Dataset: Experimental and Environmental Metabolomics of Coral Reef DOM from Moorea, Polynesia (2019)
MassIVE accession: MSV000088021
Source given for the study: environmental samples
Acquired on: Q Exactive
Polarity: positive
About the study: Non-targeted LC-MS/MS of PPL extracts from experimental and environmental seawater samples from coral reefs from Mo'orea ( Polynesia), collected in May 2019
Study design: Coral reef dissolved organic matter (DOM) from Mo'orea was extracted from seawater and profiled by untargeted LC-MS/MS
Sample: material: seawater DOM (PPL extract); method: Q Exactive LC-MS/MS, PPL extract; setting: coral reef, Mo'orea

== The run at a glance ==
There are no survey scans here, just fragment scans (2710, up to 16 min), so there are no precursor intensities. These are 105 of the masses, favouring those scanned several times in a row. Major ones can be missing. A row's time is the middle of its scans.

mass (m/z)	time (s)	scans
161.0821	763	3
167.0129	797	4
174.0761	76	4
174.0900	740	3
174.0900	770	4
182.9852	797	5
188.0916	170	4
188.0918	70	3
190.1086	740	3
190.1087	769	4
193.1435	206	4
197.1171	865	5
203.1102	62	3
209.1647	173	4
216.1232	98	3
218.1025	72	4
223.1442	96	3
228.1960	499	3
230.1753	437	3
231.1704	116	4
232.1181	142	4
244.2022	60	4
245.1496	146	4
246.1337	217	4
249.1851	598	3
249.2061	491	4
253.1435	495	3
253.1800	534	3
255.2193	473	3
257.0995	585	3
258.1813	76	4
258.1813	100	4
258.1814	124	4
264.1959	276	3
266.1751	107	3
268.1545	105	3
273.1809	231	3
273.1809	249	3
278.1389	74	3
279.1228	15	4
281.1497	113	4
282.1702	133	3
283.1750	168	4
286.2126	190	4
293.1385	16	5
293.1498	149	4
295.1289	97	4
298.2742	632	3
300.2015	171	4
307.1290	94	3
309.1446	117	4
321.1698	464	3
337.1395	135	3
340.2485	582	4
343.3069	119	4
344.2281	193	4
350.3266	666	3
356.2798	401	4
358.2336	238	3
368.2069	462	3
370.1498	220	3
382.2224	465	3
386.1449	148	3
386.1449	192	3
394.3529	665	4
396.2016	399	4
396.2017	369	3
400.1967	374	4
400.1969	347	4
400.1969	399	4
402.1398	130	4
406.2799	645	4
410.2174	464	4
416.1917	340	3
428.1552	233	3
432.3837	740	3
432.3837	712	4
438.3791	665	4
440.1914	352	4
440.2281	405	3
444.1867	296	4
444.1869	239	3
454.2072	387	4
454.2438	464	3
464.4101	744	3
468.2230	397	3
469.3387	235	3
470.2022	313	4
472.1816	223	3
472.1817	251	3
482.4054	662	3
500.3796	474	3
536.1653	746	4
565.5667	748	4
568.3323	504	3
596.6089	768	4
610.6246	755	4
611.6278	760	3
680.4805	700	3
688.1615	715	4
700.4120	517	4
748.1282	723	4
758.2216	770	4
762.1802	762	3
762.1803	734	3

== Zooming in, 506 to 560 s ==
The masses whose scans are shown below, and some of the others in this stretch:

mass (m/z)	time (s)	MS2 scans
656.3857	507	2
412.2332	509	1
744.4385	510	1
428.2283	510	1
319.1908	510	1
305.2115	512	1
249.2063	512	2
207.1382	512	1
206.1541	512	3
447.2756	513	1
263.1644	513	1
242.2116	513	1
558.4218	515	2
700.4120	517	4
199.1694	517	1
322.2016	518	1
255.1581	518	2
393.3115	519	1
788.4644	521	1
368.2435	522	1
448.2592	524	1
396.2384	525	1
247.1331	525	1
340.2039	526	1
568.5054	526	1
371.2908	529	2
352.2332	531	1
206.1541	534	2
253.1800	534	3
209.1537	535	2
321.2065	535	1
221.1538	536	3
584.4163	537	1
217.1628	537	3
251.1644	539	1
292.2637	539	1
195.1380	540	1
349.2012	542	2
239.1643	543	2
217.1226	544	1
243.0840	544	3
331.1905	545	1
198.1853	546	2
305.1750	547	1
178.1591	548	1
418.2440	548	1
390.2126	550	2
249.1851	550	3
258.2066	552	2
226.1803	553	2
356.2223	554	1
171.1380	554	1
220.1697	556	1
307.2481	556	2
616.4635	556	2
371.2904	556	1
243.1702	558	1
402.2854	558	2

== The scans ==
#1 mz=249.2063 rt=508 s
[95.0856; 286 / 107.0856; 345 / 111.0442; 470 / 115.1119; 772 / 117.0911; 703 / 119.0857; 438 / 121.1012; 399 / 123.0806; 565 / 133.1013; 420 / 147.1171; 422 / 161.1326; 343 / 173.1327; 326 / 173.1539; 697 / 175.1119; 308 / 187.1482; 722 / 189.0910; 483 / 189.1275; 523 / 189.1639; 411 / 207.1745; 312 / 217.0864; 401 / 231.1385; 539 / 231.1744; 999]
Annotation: Ion C13H29O4+, likely [M+H]+ of C13H28O4; structure open.

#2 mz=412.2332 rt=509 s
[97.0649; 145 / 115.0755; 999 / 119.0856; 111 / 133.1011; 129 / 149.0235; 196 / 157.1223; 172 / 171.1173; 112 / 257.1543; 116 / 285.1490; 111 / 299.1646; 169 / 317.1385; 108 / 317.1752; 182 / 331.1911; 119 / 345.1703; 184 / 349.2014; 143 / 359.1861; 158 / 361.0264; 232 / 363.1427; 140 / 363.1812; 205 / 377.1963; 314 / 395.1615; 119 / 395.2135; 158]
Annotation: Ion C21H34NO7+, likely [M+NH4]+ of C21H30O7; structure open.
Fragment ions:
97.0649: C6H9O+
115.0755: C6H11O2+
119.0856: C9H11+
133.1011: C10H13+
149.0235: C8H5O3+
157.1223: C9H17O2+
171.1173: C13H15+
285.1490: C18H21O3+
299.1646: C19H23O3+
317.1385: C18H21O5+
317.1752: C19H25O4+
331.1911: C20H27O4+
345.1703: C20H25O5+
349.2014: C20H29O5+
359.1861: C21H27O5+
363.1812: C20H27O6+
377.1963: C21H29O6+

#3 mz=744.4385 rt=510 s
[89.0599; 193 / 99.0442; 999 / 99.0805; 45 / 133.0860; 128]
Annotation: Ion C34H66NO16+, likely [M+NH4]+ of C34H62O16; structure open.
Fragment ions:
89.0599: C4H9O2+
99.0442: C5H7O2+
99.0805: C6H11O+
133.0860: C6H13O3+

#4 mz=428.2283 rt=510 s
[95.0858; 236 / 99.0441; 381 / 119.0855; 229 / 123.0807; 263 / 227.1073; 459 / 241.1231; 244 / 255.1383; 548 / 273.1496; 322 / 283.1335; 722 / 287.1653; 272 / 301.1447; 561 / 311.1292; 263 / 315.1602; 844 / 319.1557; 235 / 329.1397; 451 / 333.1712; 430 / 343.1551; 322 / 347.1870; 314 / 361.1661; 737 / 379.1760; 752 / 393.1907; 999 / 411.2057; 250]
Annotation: Ion C21H34NO8+, likely [M+NH4]+ of C21H30O8; structure open.
Fragment ions:
95.0858: C7H11+
99.0441: C5H7O2+
119.0855: C9H11+
123.0807: C8H11O+
227.1073: C15H15O2+
283.1335: C18H19O3+
287.1653: C18H23O3+
315.1602: C19H23O4+
343.1551: C20H23O5+
379.1760: C20H27O7+
393.1907: C21H29O7+

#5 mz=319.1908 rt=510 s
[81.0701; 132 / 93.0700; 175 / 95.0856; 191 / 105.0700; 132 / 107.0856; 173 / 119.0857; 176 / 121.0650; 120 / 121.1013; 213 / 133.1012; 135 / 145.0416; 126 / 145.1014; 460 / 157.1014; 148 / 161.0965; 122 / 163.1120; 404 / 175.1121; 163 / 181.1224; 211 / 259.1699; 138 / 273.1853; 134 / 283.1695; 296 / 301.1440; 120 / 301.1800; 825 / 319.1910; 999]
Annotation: Level 3: related to the [M+H]+ ion of parthenolide, C=C1C(=O)OC2C1CCC(C)=CCCC1(C)OC21, with +C4H6O (+70.0419 Da). 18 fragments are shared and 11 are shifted. Formula C19H26O4, [M+H]+. The scaffold is a hypothesis.
Fragment ions:
81.0701: C6H9+
93.0700: C7H9+
95.0856: C7H11+
105.0700: C8H9+
107.0856: C8H11+
119.0857: C9H11+
121.0650: C8H9O+
121.1013: C9H13+
133.1012: C10H13+
145.1014: C11H13+
157.1014: C12H13+
161.0965: C11H13O+
163.1120: C11H15O+
175.1121: C12H15O+
259.1699: C17H23O2+
273.1853: C18H25O2+
283.1695: C19H23O2+
301.1800: C19H25O3+
319.1910: C19H27O4+ precursor

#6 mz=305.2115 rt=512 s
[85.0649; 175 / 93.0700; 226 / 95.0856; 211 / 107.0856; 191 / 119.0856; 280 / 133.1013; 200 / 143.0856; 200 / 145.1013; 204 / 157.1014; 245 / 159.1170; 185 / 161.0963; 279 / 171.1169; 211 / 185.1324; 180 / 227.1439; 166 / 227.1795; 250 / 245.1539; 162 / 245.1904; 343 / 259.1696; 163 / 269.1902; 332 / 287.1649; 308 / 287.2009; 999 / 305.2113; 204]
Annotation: Ion C19H29O3+, likely [M+H]+ of C19H28O3; structure open.
Fragment ions:
85.0649: C5H9O+
93.0700: C7H9+
95.0856: C7H11+
107.0856: C8H11+
119.0856: C9H11+
133.1013: C10H13+
143.0856: C11H11+
145.1013: C11H13+
157.1014: C12H13+
159.1170: C12H15+
161.0963: C11H13O+
171.1169: C13H15+
185.1324: C14H17+
227.1439: C16H19O+
227.1795: C17H23+
245.1539: C16H21O2+
245.1904: C17H25O+
259.1696: C17H23O2+
269.1902: C19H25O+
287.2009: C19H27O2+
305.2113: C19H29O3+ precursor

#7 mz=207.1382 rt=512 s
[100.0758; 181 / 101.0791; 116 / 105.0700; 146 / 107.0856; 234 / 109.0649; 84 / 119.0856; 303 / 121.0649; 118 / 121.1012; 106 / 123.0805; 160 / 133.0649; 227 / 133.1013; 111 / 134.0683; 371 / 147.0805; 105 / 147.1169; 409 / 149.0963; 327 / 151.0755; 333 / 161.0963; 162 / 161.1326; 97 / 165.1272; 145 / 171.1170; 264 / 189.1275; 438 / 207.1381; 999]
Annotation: The ion is C13H19O2+.
Fragment ions:
105.0700: C8H9+
107.0856: C8H11+
109.0649: C7H9O+
119.0856: C9H11+
121.0649: C8H9O+
121.1012: C9H13+
123.0805: C8H11O+
133.0649: C9H9O+
133.1013: C10H13+
147.0805: C10H11O+
147.1169: C11H15+
149.0963: C10H13O+
151.0755: C9H11O2+
161.0963: C11H13O+
161.1326: C12H17+
165.1272: C11H17O+
171.1170: C13H15+
189.1275: C13H17O+
207.1381: C13H19O2+ precursor

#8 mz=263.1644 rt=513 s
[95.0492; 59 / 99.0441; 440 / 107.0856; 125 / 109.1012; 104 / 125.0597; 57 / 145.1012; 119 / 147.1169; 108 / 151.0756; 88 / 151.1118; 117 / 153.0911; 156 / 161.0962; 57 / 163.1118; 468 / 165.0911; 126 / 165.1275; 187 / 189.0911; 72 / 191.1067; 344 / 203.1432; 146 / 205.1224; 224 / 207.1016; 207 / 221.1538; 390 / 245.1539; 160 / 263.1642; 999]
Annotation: The ion is C16H23O3+.
Fragment ions:
95.0492: C6H7O+
99.0441: C5H7O2+
107.0856: C8H11+
109.1012: C8H13+
125.0597: C7H9O2+
145.1012: C11H13+
147.1169: C11H15+
151.0756: C9H11O2+
151.1118: C10H15O+
153.0911: C9H13O2+
161.0962: C11H13O+
163.1118: C11H15O+
165.0911: C10H13O2+
165.1275: C11H17O+
189.0911: C12H13O2+
191.1067: C12H15O2+
203.1432: C14H19O+
205.1224: C13H17O2+
207.1016: C12H15O3+
221.1538: C14H21O2+
245.1539: C16H21O2+
263.1642: C16H23O3+ precursor

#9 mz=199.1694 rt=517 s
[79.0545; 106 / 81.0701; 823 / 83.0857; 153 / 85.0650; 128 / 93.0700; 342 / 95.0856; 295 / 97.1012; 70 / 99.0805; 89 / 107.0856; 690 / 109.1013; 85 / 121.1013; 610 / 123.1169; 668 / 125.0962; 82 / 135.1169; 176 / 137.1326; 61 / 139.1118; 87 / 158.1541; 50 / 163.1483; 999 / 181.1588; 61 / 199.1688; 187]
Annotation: Ion C12H23O2+, likely [M+H]+ of C12H22O2; structure open.
Fragment ions:
79.0545: C6H7+
81.0701: C6H9+
83.0857: C6H11+
85.0650: C5H9O+
93.0700: C7H9+
95.0856: C7H11+
97.1012: C7H13+
99.0805: C6H11O+
107.0856: C8H11+
109.1013: C8H13+
121.1013: C9H13+
123.1169: C9H15+
125.0962: C8H13O+
135.1169: C10H15+
137.1326: C10H17+
139.1118: C9H15O+
163.1483: C12H19+
181.1588: C12H21O+
199.1688: C12H23O2+ precursor

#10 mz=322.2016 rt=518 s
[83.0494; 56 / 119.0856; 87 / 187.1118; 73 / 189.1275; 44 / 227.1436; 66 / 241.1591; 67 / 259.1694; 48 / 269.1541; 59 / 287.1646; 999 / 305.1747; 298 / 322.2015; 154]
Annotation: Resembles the [M+NH4]+ spectrum of Psilostachyin B (C=C1C(=O)OC2C1CCC(C)=C1CCC(=O)OC12C, m/z 280.1543); the precursor differs by +C3H6. 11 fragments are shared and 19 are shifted. That gives C18H24O4 ([M+NH4]+). Treat the relationship as a lead only.
Fragment ions:
119.0856: C9H11+
187.1118: C13H15O+
189.1275: C13H17O+
227.1436: C16H19O+
241.1591: C17H21O+
259.1694: C17H23O2+
269.1541: C18H21O2+
287.1646: C18H23O3+
305.1747: C18H25O4+
322.2015: C18H28NO4+ precursor

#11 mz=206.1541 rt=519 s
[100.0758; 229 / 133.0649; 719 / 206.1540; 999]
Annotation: Ion C13H20NO+, likely [M+H]+ of C13H19NO; structure open. Class: Benzene and substituted derivatives.
Fragment ions:
100.0758: C5H10NO+
133.0649: C9H9O+
206.1540: C13H20NO+ precursor

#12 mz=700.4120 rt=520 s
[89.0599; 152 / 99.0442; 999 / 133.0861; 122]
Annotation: Ion C32H62NO15+, likely [M+NH4]+ of C32H58O15; structure open.
Fragment ions:
89.0599: C4H9O2+
99.0442: C5H7O2+
133.0861: C6H13O3+

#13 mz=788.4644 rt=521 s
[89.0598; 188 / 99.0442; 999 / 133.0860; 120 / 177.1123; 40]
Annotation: Ion C36H70NO17+, likely [M+NH4]+ of C36H66O17; structure open.
Fragment ions:
89.0598: C4H9O2+
99.0442: C5H7O2+
133.0860: C6H13O3+
177.1123: C8H17O4+

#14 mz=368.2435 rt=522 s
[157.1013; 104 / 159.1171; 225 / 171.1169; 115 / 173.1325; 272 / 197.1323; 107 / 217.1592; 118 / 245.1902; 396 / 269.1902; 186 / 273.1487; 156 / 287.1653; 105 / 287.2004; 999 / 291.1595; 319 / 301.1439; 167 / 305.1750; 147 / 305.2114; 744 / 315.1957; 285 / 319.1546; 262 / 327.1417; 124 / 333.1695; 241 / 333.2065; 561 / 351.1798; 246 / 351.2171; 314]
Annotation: Ion C20H34NO5+, likely [M+NH4]+ of C20H30O5; structure open.
Fragment ions:
157.1013: C12H13+
159.1171: C12H15+
171.1169: C13H15+
173.1325: C13H17+
197.1323: C15H17+
217.1592: C15H21O+
245.1902: C17H25O+
269.1902: C19H25O+
273.1487: C17H21O3+
287.1653: C18H23O3+
287.2004: C19H27O2+
291.1595: C17H23O4+
305.1750: C18H25O4+
305.2114: C19H29O3+
315.1957: C20H27O3+
333.2065: C20H29O4+
351.2171: C20H31O5+

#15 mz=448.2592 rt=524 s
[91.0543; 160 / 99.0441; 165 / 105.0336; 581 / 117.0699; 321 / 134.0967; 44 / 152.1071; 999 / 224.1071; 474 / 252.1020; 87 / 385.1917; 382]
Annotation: Tentative composition C27H34N3O3+.
Fragment ions:
91.0543: C7H7+
99.0441: C5H7O2+
105.0336: C7H5O+
117.0699: C9H9+
134.0967: C9H12N+
152.1071: C9H14NO+
224.1071: C15H14NO+
252.1020: C16H14NO2+
385.1917: C25H25N2O2+

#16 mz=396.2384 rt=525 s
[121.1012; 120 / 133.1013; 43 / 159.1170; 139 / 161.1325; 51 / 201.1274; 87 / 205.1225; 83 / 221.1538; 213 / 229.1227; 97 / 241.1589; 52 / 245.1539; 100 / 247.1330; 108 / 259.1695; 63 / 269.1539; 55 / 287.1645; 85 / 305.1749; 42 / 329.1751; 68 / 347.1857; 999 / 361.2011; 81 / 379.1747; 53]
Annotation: Ion C21H34NO6+, likely [M+NH4]+ of C21H30O6; structure open.
Fragment ions:
121.1012: C9H13+
133.1013: C10H13+
159.1170: C12H15+
161.1325: C12H17+
201.1274: C14H17O+
205.1225: C13H17O2+
221.1538: C14H21O2+
245.1539: C16H21O2+
247.1330: C15H19O3+
259.1695: C17H23O2+
269.1539: C18H21O2+
287.1645: C18H23O3+
305.1749: C18H25O4+
329.1751: C20H25O4+
347.1857: C20H27O5+
361.2011: C21H29O5+

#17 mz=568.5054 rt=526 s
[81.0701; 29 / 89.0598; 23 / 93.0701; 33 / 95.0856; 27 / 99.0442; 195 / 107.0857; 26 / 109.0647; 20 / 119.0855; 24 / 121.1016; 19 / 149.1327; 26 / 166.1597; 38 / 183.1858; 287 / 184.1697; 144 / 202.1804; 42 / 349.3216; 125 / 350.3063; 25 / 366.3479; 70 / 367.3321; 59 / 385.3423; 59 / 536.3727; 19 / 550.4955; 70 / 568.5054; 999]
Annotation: Neutral losses: H2O to 550.4955. By mass alone: 149.1327 C11H17+, 121.1016 C9H13+, 119.0855 C9H11+, 109.0647 C7H9O+, 107.0857 C8H11+, 99.0442 C5H7O2+, 95.0856 C7H11+, 93.0701 C7H9+, 89.0598 C4H9O2+, 81.0701 C6H9+. Tentative formulas, best first: C33H66N3O4+ 0.45.

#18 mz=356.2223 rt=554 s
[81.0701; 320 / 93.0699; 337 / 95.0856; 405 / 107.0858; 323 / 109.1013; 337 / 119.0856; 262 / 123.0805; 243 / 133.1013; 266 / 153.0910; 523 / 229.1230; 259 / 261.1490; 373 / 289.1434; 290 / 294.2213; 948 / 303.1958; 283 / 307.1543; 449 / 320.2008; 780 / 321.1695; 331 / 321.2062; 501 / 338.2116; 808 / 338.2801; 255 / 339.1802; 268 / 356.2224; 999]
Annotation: The ion is C22H30NO3+.
Fragment ions:
81.0701: C6H9+
93.0699: C7H9+
95.0856: C7H11+
107.0858: C8H11+
109.1013: C8H13+
119.0856: C9H11+
123.0805: C8H11O+
133.1013: C10H13+
153.0910: C9H13O2+
229.1230: C15H17O2+
261.1490: C16H21O3+
294.2213: C21H28N+
303.1958: C19H27O3+
320.2008: C22H26NO+
338.2116: C22H28NO2+
356.2224: C22H30NO3+ precursor

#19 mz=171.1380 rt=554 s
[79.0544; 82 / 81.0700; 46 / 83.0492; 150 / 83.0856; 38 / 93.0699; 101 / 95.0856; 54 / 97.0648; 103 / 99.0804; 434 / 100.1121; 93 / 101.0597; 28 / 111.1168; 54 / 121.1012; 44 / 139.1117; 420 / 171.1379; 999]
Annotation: The ion is C10H19O2+.
Fragment ions:
79.0544: C6H7+
81.0700: C6H9+
83.0492: C5H7O+
83.0856: C6H11+
93.0699: C7H9+
95.0856: C7H11+
97.0648: C6H9O+
99.0804: C6H11O+
101.0597: C5H9O2+
111.1168: C8H15+
121.1012: C9H13+
139.1117: C9H15O+
171.1379: C10H19O2+ precursor

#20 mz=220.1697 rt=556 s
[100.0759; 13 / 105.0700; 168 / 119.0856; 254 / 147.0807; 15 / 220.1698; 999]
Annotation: The ion is C14H22NO+.
Fragment ions:
100.0759: C5H10NO+
105.0700: C8H9+
119.0856: C9H11+
147.0807: C10H11O+
220.1698: C14H22NO+ precursor

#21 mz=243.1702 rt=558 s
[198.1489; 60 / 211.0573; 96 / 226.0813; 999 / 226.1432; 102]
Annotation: The ion is C12H23N2O3+. A better scan would help confirm this. Some main peaks are unassigned, so the spectrum may be mixed.

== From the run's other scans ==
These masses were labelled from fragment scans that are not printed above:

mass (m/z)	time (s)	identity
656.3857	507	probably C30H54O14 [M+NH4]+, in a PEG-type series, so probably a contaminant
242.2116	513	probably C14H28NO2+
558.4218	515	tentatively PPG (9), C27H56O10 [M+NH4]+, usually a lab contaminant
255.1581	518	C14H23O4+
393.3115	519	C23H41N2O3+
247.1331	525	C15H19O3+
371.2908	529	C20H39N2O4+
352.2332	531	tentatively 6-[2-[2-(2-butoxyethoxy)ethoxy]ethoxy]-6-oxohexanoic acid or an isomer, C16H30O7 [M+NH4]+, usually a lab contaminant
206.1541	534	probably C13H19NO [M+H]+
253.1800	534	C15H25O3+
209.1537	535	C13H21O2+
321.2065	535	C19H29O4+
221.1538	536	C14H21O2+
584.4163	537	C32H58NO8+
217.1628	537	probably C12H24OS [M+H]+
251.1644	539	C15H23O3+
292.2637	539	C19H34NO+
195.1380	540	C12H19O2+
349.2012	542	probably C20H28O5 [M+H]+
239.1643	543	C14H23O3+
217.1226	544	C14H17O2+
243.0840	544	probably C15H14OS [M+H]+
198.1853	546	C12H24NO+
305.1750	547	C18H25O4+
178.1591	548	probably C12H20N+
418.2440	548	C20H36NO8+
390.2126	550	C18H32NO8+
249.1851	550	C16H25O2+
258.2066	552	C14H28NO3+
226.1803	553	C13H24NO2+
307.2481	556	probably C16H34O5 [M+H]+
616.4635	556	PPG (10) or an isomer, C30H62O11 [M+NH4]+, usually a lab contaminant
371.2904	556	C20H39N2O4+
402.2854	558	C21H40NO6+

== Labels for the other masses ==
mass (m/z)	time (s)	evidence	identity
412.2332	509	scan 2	probably C21H30O7 [M+NH4]+
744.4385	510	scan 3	probably C34H62O16 [M+NH4]+, in a PEG-type series, so probably a contaminant
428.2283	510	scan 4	probably C21H30O8 [M+NH4]+
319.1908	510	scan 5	probably C19H26O4 [M+H]+
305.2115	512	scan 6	probably C19H28O3 [M+H]+
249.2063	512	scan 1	probably C13H28O4 [M+H]+
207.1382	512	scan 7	C13H19O2+
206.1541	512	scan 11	probably C13H19NO [M+H]+
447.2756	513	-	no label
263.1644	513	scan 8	C16H23O3+
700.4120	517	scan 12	probably C32H58O15 [M+NH4]+, in a PEG-type series, so probably a contaminant
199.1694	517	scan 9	probably C12H22O2 [M+H]+
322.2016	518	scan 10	probably C18H24O4 [M+NH4]+
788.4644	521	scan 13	probably C36H66O17 [M+NH4]+, in a PEG-type series, so probably a contaminant
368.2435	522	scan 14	probably C20H30O5 [M+NH4]+
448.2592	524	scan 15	tentatively C27H34N3O3+
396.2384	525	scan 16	probably C21H30O6 [M+NH4]+
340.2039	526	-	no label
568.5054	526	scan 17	no label
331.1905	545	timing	probably [M+H-H2O]+ of the molecule that gives 349.2012 (C20H28O5)
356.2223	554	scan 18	C22H30NO3+
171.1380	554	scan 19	C10H19O2+
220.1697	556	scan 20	C14H22NO+
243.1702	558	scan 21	probably C12H23N2O3+ (the spectrum may be mixed)

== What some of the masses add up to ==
- At 542 s, 2 masses probably come from one molecule, C20H28O5: 349.2012 [M+H]+ and 331.1905 [M+H-H2O]+.